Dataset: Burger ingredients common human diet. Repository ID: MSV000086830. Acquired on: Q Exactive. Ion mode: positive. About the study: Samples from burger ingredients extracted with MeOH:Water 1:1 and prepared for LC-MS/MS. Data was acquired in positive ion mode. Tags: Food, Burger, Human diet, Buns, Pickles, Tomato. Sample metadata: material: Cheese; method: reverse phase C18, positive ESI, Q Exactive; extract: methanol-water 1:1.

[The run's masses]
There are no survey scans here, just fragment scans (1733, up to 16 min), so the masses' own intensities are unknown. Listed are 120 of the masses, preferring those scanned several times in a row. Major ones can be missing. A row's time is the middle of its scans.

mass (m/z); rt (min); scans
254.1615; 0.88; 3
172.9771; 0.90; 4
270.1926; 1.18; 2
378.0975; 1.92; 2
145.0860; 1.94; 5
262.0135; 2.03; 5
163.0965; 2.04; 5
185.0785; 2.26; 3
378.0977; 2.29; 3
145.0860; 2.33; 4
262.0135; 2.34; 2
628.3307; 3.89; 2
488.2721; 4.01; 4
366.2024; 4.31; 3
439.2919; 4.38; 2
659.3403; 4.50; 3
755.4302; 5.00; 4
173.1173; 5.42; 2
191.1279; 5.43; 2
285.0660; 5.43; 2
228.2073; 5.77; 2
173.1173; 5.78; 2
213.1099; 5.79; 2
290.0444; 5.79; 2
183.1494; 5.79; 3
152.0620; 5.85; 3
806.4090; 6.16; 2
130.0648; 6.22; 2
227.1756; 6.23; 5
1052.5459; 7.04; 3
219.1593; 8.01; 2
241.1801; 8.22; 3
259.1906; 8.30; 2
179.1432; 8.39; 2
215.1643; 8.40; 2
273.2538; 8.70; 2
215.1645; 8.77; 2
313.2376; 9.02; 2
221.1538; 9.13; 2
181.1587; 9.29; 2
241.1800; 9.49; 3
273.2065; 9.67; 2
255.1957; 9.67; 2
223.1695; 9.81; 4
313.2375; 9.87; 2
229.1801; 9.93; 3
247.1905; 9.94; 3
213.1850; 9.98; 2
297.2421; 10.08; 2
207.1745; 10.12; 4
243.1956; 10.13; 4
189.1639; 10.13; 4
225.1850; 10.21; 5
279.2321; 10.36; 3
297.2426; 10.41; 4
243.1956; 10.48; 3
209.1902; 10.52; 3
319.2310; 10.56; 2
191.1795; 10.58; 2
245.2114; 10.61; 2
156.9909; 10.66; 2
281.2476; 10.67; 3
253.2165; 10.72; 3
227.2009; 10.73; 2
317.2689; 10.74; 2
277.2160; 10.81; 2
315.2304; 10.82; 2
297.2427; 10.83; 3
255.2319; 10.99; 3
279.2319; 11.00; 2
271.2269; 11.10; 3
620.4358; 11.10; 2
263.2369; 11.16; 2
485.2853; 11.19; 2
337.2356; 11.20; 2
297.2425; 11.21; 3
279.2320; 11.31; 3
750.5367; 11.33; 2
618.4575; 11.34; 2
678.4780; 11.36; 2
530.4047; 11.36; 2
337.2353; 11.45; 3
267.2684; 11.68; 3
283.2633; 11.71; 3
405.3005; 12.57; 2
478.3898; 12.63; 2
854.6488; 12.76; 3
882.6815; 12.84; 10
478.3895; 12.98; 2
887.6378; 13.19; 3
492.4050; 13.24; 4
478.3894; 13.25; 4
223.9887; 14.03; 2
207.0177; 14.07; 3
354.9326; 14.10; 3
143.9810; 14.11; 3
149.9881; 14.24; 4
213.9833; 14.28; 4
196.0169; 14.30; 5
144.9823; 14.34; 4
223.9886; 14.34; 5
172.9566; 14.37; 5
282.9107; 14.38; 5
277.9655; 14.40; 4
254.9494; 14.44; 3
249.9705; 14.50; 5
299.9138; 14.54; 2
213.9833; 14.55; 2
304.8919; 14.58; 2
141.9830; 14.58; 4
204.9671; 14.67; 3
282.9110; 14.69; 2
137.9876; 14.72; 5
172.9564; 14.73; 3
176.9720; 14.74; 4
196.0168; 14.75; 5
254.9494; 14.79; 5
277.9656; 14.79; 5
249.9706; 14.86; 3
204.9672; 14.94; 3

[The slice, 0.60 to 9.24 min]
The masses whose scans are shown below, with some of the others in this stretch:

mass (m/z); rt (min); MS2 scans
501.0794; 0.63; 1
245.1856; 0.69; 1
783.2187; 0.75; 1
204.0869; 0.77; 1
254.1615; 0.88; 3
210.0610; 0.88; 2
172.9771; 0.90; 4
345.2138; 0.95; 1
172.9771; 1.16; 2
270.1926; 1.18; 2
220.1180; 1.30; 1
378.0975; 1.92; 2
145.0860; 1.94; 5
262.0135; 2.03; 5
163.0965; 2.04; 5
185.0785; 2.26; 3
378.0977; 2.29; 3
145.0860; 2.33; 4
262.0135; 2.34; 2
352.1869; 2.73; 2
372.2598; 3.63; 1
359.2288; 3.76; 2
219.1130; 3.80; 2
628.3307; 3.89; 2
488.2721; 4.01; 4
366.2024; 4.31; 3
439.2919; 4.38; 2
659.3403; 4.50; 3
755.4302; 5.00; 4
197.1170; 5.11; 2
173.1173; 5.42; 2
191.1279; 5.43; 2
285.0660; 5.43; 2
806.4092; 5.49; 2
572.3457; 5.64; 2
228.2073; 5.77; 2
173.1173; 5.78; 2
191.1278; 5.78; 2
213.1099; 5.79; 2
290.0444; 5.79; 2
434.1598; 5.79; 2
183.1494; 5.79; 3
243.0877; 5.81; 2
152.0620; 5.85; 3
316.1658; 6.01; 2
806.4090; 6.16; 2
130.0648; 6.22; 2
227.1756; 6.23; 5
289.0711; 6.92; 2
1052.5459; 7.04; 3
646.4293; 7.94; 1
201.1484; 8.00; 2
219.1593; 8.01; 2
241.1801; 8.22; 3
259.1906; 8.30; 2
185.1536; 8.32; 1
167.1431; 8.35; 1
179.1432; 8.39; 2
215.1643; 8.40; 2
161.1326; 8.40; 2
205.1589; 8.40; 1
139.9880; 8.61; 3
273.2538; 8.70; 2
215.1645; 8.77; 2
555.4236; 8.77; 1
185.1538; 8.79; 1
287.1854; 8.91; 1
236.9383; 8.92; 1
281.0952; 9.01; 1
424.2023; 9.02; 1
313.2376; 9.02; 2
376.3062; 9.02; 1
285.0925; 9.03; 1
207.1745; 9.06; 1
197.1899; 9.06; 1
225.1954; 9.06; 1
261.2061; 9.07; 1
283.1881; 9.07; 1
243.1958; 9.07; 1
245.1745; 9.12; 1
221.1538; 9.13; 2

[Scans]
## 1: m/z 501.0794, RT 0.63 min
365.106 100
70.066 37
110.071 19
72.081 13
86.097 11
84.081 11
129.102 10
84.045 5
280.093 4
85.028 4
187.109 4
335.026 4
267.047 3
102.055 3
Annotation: Fragments with one fitting formula: 129.102 C6H13N2O+, 110.071 C5H8N3+, 86.097 C5H12N+, 84.081 C5H10N+, 72.081 C4H10N+, 70.066 C4H8N+. Possible markers: 110.071 (histidine immonium), 70.066 (proline immonium).

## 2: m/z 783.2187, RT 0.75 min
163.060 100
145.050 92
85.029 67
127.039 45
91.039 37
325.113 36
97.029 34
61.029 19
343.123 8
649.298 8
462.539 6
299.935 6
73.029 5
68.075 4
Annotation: Fragments with one fitting formula: 145.050 C6H9O4+, 127.039 C6H7O3+, 97.029 C5H5O2+, 91.039 C3H7O3+, 85.029 C4H5O2+, 61.029 C2H5O2+.

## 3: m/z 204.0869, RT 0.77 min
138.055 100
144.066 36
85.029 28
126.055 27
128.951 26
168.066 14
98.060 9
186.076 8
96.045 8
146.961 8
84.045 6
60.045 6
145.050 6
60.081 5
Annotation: Likely N-acetylglucosamine, CC(=O)NC1C(O)OC(CO)C(O)C1O or a close isomer (C8H15NO6, [M+H-H2O]+).
Structure candidates for C8H15NO6 [M+H-H2O]+, most likely first: N-acetylglucosamine, CC(=O)NC1C(O)OC(CO)C(O)C1O 0.43; N-Acetyl-D-Mannosamine, CC(=O)NC(C=O)C(O)C(O)C(O)CO 0.05; other 0.52
Annotated peaks: 60.045 C2H6NO+; 60.081 C3H10N+; 84.045 C4H6NO+; 85.029 C4H5O2+; 96.045 C5H6NO+; 98.060 C5H8NO+; 126.055 C6H8NO2+ (C2H6O3 lost); 138.055 C7H8NO2+; 144.066 C6H10NO3+ (C2H4O2 lost); 145.050 C6H9O4+ (C2H5NO lost); 168.066 C8H10NO3+ (2 H2O lost); 186.076 C8H12NO4+ (H2O lost)

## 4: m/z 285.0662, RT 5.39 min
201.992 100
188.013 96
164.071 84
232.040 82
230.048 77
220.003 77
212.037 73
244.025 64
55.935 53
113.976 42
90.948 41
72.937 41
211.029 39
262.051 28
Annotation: Likely iron adduct ion: FeC11H19NO4+.

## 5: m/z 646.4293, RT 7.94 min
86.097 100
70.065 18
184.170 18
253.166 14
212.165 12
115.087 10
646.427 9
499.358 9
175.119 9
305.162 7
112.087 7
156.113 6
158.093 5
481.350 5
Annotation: Fragments with one fitting formula: 156.113 C7H14N3O+, 115.087 C5H11N2O+, 112.087 C5H10N3+, 86.097 C5H12N+, 70.065 C4H8N+. Possible markers: 86.097 (leucine or isoleucine immonium), 70.065 (proline immonium).

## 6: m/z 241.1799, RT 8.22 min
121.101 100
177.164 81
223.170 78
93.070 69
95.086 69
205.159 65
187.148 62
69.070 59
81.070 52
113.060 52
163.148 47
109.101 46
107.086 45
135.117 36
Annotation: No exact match. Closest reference: 2-(7-hydroxy-6-methyloctyl)-2H-furan-5-one, CC(O)C(C)CCCCCC1C=CC(=O)O1 ([M+H]+ 227.1642), shifted by +14.0157 (+CH2). 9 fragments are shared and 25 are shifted. Likely C14H24O3, observed as [M+H]+. Probably one more CH2 (methylated form or homolog); the site is not known. The scaffold is a hypothesis.
Annotated peaks: 69.070 C5H9+; 81.070 C6H9+; 93.070 C7H9+; 95.086 C7H11+; 107.086 C8H11+; 109.101 C8H13+; 121.101 C9H13+; 135.117 C10H15+; 163.148 C12H19+ (C2H6O3 lost); 177.164 C13H21+ (CH2O2 + H2O lost); 187.148 C14H19+ (3 H2O lost); 205.159 C14H21O+ (2 H2O lost); 223.170 C14H23O2+ (H2O lost)

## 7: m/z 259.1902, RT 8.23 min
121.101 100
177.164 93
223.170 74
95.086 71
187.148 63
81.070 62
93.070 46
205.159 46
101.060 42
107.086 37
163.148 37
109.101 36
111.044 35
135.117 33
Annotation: C14H27O4+; most likely C14H26O4 as [M+H]+. No structure assigned.
Annotated peaks: 81.070 C6H9+; 93.070 C7H9+; 95.086 C7H11+; 101.060 C5H9O2+; 107.086 C8H11+; 109.101 C8H13+; 111.044 C6H7O2+; 121.101 C9H13+; 135.117 C10H15+; 163.148 C12H19+; 177.164 C13H21+; 187.148 C14H19+; 205.159 C14H21O+ (3 H2O lost); 223.170 C14H23O2+ (2 H2O lost)

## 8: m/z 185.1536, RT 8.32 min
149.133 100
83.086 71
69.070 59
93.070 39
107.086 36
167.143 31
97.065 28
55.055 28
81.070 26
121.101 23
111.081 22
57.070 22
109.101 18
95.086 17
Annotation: Likely delta-Undecalactone, CCCCCCC1CCCC(=O)O1 or a close isomer (C11H20O2, [M+H]+).
Structure candidates, most likely first: delta-Undecalactone, CCCCCCC1CCCC(=O)O1 as [M+H]+ 0.31; 11-hydroxyundecanoic acid, O=C(O)CCCCCCCCCCO as [M+H-H2O]+ 0.06; CCCCCCC1(C)CCC(=O)O1 as [M+H]+ 0.04; other 0.59
Annotated peaks: 55.055 C4H7+; 57.070 C4H9+; 69.070 C5H9+; 81.070 C6H9+; 83.086 C6H11+; 93.070 C7H9+; 95.086 C7H11+ (C4H10O2 lost); 97.065 C6H9O+ (C5H12O lost); 107.086 C8H11+; 109.101 C8H13+ (C3H8O2 lost); 111.081 C7H11O+ (C4H10O lost); 121.101 C9H13+; 149.133 C11H17+ (2 H2O lost); 167.143 C11H19O+ (H2O lost)

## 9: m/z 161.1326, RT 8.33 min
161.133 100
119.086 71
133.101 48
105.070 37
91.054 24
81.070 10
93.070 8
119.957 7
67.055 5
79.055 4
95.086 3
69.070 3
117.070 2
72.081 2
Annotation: Ion formula C12H17+; adduct and structure open. May be an in-source fragment.
Annotated peaks: 67.055 C5H7+ (C7H10 lost); 69.070 C5H9+ (C7H8 lost); 79.055 C6H7+ (C6H10 lost); 81.070 C6H9+ (C6H8 lost); 91.054 C7H7+ (C5H10 lost); 93.070 C7H9+ (C5H8 lost); 95.086 C7H11+ (C5H6 lost); 105.070 C8H9+ (C4H8 lost); 119.086 C9H11+ (C3H6 lost); 133.101 C10H13+ (C2H4 lost); 161.133 C12H17+ precursor

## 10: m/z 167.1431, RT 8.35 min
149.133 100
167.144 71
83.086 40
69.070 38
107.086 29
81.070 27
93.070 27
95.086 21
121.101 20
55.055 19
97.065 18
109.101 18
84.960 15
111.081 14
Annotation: Comes out with scan 8, and together they fit one molecule, C11H20O2, as [M+H]+ there and [M+H-H2O]+ here. The ion is then C11H19O+.
Annotated peaks: 55.055 C4H7+; 69.070 C5H9+ (C6H10O lost); 81.070 C6H9+ (C5H10O lost); 83.086 C6H11+ (C5H8O lost); 93.070 C7H9+ (C4H10O lost); 95.086 C7H11+ (C4H8O lost); 97.065 C6H9O+ (C5H10 lost); 107.086 C8H11+ (C3H8O lost); 109.101 C8H13+ (C3H6O lost); 111.081 C7H11O+ (C4H8 lost); 121.101 C9H13+ (C2H6O lost); 149.133 C11H17+ (H2O lost); 167.144 C11H19O+ precursor

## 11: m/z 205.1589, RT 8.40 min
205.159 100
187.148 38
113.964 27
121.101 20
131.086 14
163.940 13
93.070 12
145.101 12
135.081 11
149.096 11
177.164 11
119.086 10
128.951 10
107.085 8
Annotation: Ion formula C14H21O+; adduct and structure open.
Annotated peaks: 93.070 C7H9+; 107.085 C8H11+ (C6H10O lost); 119.086 C9H11+ (C5H10O lost); 121.101 C9H13+ (C5H8O lost); 131.086 C10H11+ (C4H10O lost); 135.081 C9H11O+ (C5H10 lost); 145.101 C11H13+ (C3H8O lost); 149.096 C10H13O+ (C4H8 lost); 177.164 C13H21+ (CO lost); 187.148 C14H19+ (H2O lost); 205.159 C14H21O+ precursor

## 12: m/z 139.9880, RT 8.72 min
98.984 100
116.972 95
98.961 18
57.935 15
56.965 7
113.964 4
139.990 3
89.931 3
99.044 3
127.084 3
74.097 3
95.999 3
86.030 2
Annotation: Likely inorganic or metal-containing ion.

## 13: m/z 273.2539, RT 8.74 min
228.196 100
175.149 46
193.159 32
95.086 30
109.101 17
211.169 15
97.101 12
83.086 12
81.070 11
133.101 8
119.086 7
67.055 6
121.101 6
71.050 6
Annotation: Mass differences fit C2H7N to 228.196. Fragments with one fitting formula: 109.101 C8H13+, 97.101 C7H13+, 95.086 C7H11+, 83.086 C6H11+, 81.070 C6H9+, 71.050 C4H7O+, 67.055 C5H7+. Ranked ion formulas (unconfirmed): C15H33N2O2+ 0.17.

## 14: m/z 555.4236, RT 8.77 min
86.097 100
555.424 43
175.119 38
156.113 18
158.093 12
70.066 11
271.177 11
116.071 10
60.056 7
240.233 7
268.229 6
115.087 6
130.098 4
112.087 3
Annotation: Fragments with one fitting formula: 158.093 C6H12N3O2+, 156.113 C7H14N3O+, 116.071 C5H10NO2+, 115.087 C5H11N2O+, 86.097 C5H12N+, 70.066 C4H8N+. Possible markers: 86.097 (leucine or isoleucine immonium).

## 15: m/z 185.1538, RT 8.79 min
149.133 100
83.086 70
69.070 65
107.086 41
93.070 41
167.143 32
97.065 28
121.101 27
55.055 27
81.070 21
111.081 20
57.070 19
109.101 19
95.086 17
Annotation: Likely delta-Undecalactone, CCCCCCC1CCCC(=O)O1 or a close isomer (C11H20O2, [M+H]+).
Structure candidates, most likely first: delta-Undecalactone, CCCCCCC1CCCC(=O)O1 as [M+H]+ 0.31; 11-hydroxyundecanoic acid, O=C(O)CCCCCCCCCCO as [M+H-H2O]+ 0.06; CCCCCCC1(C)CCC(=O)O1 as [M+H]+ 0.04; other 0.59
Annotated peaks: 55.055 C4H7+; 57.070 C4H9+; 69.070 C5H9+; 81.070 C6H9+; 83.086 C6H11+; 93.070 C7H9+; 95.086 C7H11+ (C4H10O2 lost); 97.065 C6H9O+ (C5H12O lost); 107.086 C8H11+; 109.101 C8H13+ (C3H8O2 lost); 111.081 C7H11O+ (C4H10O lost); 121.101 C9H13+; 149.133 C11H17+ (2 H2O lost); 167.143 C11H19O+ (H2O lost)

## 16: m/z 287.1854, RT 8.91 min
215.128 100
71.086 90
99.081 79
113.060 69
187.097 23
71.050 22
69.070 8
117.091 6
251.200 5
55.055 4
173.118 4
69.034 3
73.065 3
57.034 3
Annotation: Tentative composition C15H27O5+. A better scan would help confirm this.
Structure candidates for C15H26O5 [M+H]+, most likely first: 4-oxopentadecanedioic acid, O=C(O)CCCCCCCCCCC(=O)CCC(=O)O 0.21; other 0.79
Annotated peaks: 55.055 C4H7+; 69.070 C5H9+; 71.050 C4H7O+; 71.086 C5H11+; 99.081 C6H11O+; 113.060 C6H9O2+; 117.091 C6H13O2+; 173.118 C9H17O3+; 187.097 C9H15O4+; 215.128 C11H19O4+ (C4H8O lost)

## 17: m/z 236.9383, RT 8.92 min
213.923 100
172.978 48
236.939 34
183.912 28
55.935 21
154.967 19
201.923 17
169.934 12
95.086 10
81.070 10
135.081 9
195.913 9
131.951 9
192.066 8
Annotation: Likely inorganic or metal-containing ion.

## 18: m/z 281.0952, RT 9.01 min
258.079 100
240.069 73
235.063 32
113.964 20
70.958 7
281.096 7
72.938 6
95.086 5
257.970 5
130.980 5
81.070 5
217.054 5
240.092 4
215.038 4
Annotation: Likely iron adduct ion: FeC12H21N2O2+.

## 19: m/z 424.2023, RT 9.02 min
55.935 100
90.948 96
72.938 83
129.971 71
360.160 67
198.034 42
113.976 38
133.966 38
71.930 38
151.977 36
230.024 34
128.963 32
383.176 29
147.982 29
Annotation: Likely iron adduct ion: FeC17H39N3O3Cl+.

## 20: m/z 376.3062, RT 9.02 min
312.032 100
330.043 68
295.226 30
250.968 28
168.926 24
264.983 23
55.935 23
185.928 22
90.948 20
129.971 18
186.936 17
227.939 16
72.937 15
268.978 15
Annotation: Ion formula C20H42NO5+; adduct and structure open. A better scan would help confirm this. Some main peaks are unassigned, so the spectrum may be mixed.

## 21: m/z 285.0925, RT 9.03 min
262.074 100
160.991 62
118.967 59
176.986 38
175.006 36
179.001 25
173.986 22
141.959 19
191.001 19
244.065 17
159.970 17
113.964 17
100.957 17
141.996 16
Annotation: Unknown.

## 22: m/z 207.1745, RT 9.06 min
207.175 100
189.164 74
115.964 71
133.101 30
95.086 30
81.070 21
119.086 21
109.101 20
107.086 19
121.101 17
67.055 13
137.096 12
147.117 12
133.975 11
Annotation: Ion formula C14H23O+; adduct and structure open.
Annotated peaks: 67.055 C5H7+; 81.070 C6H9+; 95.086 C7H11+; 107.086 C8H11+; 109.101 C8H13+ (C6H10O lost); 119.086 C9H11+ (C5H12O lost); 121.101 C9H13+ (C5H10O lost); 133.101 C10H13+ (C4H10O lost); 137.096 C9H13O+ (C5H10 lost); 147.117 C11H15+ (C3H8O lost); 189.164 C14H21+ (H2O lost); 207.175 C14H23O+ precursor

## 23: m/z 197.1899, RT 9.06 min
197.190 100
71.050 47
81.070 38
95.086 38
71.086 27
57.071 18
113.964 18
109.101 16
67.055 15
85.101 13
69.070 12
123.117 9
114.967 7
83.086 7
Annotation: Ion formula C13H25O+; adduct and structure open.
Annotated peaks: 57.071 C4H9+; 67.055 C5H7+; 69.070 C5H9+; 71.050 C4H7O+; 71.086 C5H11+; 81.070 C6H9+; 83.086 C6H11+; 85.101 C6H13+; 95.086 C7H11+; 109.101 C8H13+ (C5H12O lost); 123.117 C9H15+ (C4H10O lost); 197.190 C13H25O+ precursor

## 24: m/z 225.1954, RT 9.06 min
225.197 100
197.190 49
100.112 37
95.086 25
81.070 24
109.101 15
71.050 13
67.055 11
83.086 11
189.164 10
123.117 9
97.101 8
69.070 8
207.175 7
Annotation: C13H25N2O+; most likely C13H24N2O as [M+H]+. No structure assigned.
Annotated peaks: 67.055 C5H7+; 69.070 C5H9+; 71.050 C4H7O+; 81.070 C6H9+; 83.086 C6H11+; 95.086 C7H11+; 97.101 C7H13+; 100.112 C6H14N+; 109.101 C8H13+; 123.117 C9H15+; 225.197 C13H25N2O+ precursor

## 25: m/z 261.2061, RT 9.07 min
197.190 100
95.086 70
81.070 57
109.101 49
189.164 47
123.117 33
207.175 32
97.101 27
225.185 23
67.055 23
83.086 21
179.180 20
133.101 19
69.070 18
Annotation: Level 3: related to the [M+H]+ ion of Brassylic acid, O=C(O)CCCCCCCCCCCC(=O)O, with +CH4 (+16.0313 Da). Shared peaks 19, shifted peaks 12. Ion C14H29O4+, neutral C14H28O4. The formula is firmer than the structure.
Annotated peaks: 67.055 C5H7+; 69.070 C5H9+; 81.070 C6H9+; 83.086 C6H11+; 95.086 C7H11+; 97.101 C7H13+; 109.101 C8H13+; 123.117 C9H15+; 179.180 C13H23+; 189.164 C14H21+; 197.190 C13H25O+ (CH2O2 + H2O lost); 207.175 C14H23O+ (3 H2O lost); 225.185 C14H25O2+ (2 H2O lost)

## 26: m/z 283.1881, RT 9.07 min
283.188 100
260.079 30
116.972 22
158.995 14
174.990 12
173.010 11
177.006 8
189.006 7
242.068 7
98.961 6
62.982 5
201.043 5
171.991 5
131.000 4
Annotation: Appears at about the same time as scan 25, and together they fit one molecule, C14H28O4, as [M+H]+ there and [M+Na]+ here. That would make the ion C14H28NaO4+.

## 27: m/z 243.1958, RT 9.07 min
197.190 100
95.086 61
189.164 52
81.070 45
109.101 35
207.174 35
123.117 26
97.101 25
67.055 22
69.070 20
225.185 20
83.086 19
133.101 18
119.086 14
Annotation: Appears at about the same time as scan 25, and together they fit one molecule, C14H28O4, as [M+H]+ there and [M+H-H2O]+ here. That would make the ion C14H27O3+.
Annotated peaks: 67.055 C5H7+; 69.070 C5H9+; 81.070 C6H9+; 83.086 C6H11+; 95.086 C7H11+; 97.101 C7H13+; 109.101 C8H13+; 119.086 C9H11+; 123.117 C9H15+; 133.101 C10H13+; 189.164 C14H21+ (3 H2O lost); 207.174 C14H23O+ (2 H2O lost); 225.185 C14H25O2+ (H2O lost)

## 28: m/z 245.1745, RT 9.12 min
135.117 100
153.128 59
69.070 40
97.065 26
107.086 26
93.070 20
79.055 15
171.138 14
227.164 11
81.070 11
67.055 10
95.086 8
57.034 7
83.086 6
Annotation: C13H25O4+; most likely C13H24O4 as [M+H]+. No structure assigned.
Annotated peaks: 57.034 C3H5O+; 67.055 C5H7+; 69.070 C5H9+; 79.055 C6H7+; 81.070 C6H9+; 83.086 C6H11+; 93.070 C7H9+; 95.086 C7H11+; 97.065 C6H9O+; 107.086 C8H11+; 135.117 C10H15+; 153.128 C10H17O+ (C3H8O3 lost); 171.138 C10H19O2+ (C3H6O2 lost); 227.164 C13H23O3+ (H2O lost)

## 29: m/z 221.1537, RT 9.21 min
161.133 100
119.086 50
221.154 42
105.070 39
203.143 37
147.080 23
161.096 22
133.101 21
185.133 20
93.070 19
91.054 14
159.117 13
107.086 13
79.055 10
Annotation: Ion formula C14H21O2+; adduct and structure open.
Annotated peaks: 79.055 C6H7+; 91.054 C7H7+; 93.070 C7H9+; 105.070 C8H9+; 107.086 C8H11+; 119.086 C9H11+; 133.101 C10H13+ (C4H8O2 lost); 147.080 C10H11O+ (C4H10O lost); 159.117 C12H15+ (C2H6O2 lost); 161.096 C11H13O+ (C3H8O lost); 161.133 C12H17+ (C2H4O2 lost); 185.133 C14H17+ (2 H2O lost); 203.143 C14H19O+ (H2O lost); 221.154 C14H21O2+ precursor

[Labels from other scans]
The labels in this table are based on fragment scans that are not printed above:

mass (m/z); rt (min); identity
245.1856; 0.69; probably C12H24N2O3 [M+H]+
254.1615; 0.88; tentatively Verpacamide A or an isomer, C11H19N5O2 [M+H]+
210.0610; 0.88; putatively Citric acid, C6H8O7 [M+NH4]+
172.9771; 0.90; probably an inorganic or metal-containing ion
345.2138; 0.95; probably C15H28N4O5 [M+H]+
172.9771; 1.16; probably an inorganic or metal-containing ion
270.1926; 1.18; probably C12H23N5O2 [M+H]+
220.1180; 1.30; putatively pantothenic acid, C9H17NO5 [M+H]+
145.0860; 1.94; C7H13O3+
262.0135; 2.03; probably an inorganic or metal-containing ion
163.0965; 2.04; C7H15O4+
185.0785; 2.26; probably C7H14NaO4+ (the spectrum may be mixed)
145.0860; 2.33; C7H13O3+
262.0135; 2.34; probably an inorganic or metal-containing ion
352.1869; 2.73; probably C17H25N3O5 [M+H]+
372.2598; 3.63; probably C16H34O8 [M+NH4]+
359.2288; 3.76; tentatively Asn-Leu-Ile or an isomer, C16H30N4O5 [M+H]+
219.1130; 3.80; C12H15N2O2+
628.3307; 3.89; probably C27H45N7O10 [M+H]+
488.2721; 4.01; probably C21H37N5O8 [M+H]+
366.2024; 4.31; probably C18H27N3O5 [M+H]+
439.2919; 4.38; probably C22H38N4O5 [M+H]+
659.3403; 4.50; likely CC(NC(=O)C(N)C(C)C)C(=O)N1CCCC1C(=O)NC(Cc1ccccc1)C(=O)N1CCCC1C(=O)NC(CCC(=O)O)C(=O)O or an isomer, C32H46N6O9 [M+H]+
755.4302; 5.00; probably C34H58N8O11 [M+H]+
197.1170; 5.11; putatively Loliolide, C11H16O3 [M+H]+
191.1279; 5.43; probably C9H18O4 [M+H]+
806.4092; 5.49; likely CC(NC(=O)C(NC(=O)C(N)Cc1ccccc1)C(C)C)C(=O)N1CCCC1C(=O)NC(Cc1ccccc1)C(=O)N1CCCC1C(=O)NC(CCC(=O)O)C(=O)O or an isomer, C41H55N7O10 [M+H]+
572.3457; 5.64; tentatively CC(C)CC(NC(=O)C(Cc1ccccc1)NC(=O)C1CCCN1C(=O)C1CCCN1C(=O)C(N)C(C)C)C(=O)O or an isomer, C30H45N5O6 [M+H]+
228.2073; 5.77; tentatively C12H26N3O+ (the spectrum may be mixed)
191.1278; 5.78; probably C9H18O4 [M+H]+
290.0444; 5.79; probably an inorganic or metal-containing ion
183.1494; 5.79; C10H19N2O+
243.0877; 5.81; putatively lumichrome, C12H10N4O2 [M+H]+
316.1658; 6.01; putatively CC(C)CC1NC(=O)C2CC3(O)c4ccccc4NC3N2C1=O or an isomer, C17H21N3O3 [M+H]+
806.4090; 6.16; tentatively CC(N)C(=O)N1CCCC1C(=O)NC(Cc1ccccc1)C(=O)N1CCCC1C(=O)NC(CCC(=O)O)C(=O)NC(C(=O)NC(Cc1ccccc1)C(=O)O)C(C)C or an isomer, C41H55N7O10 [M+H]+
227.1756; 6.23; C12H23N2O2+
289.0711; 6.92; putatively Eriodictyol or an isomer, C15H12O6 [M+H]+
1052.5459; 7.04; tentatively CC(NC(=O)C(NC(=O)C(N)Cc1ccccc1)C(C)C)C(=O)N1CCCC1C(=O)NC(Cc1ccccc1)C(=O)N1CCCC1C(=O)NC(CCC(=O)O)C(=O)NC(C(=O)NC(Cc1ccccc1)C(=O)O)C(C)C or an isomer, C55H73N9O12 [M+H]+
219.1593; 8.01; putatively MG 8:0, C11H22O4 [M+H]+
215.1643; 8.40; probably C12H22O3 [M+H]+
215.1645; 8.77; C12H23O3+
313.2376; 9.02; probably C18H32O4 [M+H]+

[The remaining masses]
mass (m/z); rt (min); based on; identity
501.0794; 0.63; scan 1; no label
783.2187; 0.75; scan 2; no label
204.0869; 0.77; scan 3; likely N-acetylglucosamine or an isomer, C8H15NO6 [M+H-H2O]+
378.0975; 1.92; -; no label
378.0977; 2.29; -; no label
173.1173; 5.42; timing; probably [M+H-H2O]+ of the molecule that gives 191.1279 (C9H18O4)
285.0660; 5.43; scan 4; probably an iron adduct ion
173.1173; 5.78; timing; probably [M+H-H2O]+ of the molecule that gives 191.1278 (C9H18O4)
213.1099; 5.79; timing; probably [M+Na]+ of the molecule that gives 191.1278 (C9H18O4)
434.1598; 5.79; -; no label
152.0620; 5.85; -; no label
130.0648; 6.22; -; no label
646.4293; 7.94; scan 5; no label
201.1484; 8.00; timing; probably [M+H-H2O]+ of the molecule that gives 219.1593 (putatively MG 8:0)
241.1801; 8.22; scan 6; probably C14H24O3 [M+H]+
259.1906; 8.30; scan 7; probably C14H26O4 [M+H]+
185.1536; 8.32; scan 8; likely delta-Undecalactone or an isomer, C11H20O2 [M+H]+
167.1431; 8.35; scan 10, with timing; probably [M+H-H2O]+ of the molecule that gives 185.1536 (likely delta-Undecalactone or an isomer)
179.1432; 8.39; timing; probably [M+H-2H2O]+ of the molecule that gives 215.1643 (C12H22O3)
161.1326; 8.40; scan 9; C12H17+
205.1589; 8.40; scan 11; C14H21O+
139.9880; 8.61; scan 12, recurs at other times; probably an inorganic or metal-containing ion (perhaps background, or a peak's tail)
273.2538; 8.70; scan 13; no label
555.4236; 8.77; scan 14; no label
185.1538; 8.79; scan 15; likely delta-Undecalactone or an isomer, C11H20O2 [M+H]+
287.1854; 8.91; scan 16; tentatively C15H27O5+
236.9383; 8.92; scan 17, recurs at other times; probably an inorganic or metal-containing ion (perhaps background, or a peak's tail)
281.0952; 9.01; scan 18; probably an iron adduct ion
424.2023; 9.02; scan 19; probably an iron adduct ion
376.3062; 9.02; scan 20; probably C20H42NO5+ (the spectrum may be mixed)
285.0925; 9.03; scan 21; no label
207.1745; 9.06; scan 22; C14H23O+
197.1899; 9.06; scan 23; C13H25O+
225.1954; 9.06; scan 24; probably C13H24N2O [M+H]+
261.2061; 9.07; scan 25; probably C14H28O4 [M+H]+
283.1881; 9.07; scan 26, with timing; probably [M+Na]+ of the molecule that gives 261.2061 (C14H28O4)
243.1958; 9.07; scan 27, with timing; probably [M+H-H2O]+ of the molecule that gives 261.2061 (C14H28O4)
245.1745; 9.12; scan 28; probably C13H24O4 [M+H]+
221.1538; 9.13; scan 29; C14H21O2+

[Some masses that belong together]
- At 5.43 min, 2 masses probably come from one molecule, C9H18O4: 191.1279 [M+H]+ and 173.1173 [M+H-H2O]+.
- At 5.78 min, 3 masses probably come from one molecule, C9H18O4: 191.1278 [M+H]+, 213.1099 [M+Na]+ and 173.1173 [M+H-H2O]+.
- At 8.01 min, 2 masses probably come from one molecule, putatively MG 8:0 (C11H22O4): 219.1593 [M+H]+ and 201.1484 [M+H-H2O]+.
- At 8.32 min, 2 masses probably come from one molecule, likely delta-Undecalactone or an isomer (C11H20O2): 185.1536 [M+H]+ and 167.1431 [M+H-H2O]+.
- At 8.40 min, 2 masses probably come from one molecule, C12H22O3: 215.1643 [M+H]+ and 179.1432 [M+H-2H2O]+.
- At 9.07 min, 3 masses probably come from one molecule, C14H28O4: 261.2061 [M+H]+, 283.1881 [M+Na]+ and 243.1958 [M+H-H2O]+.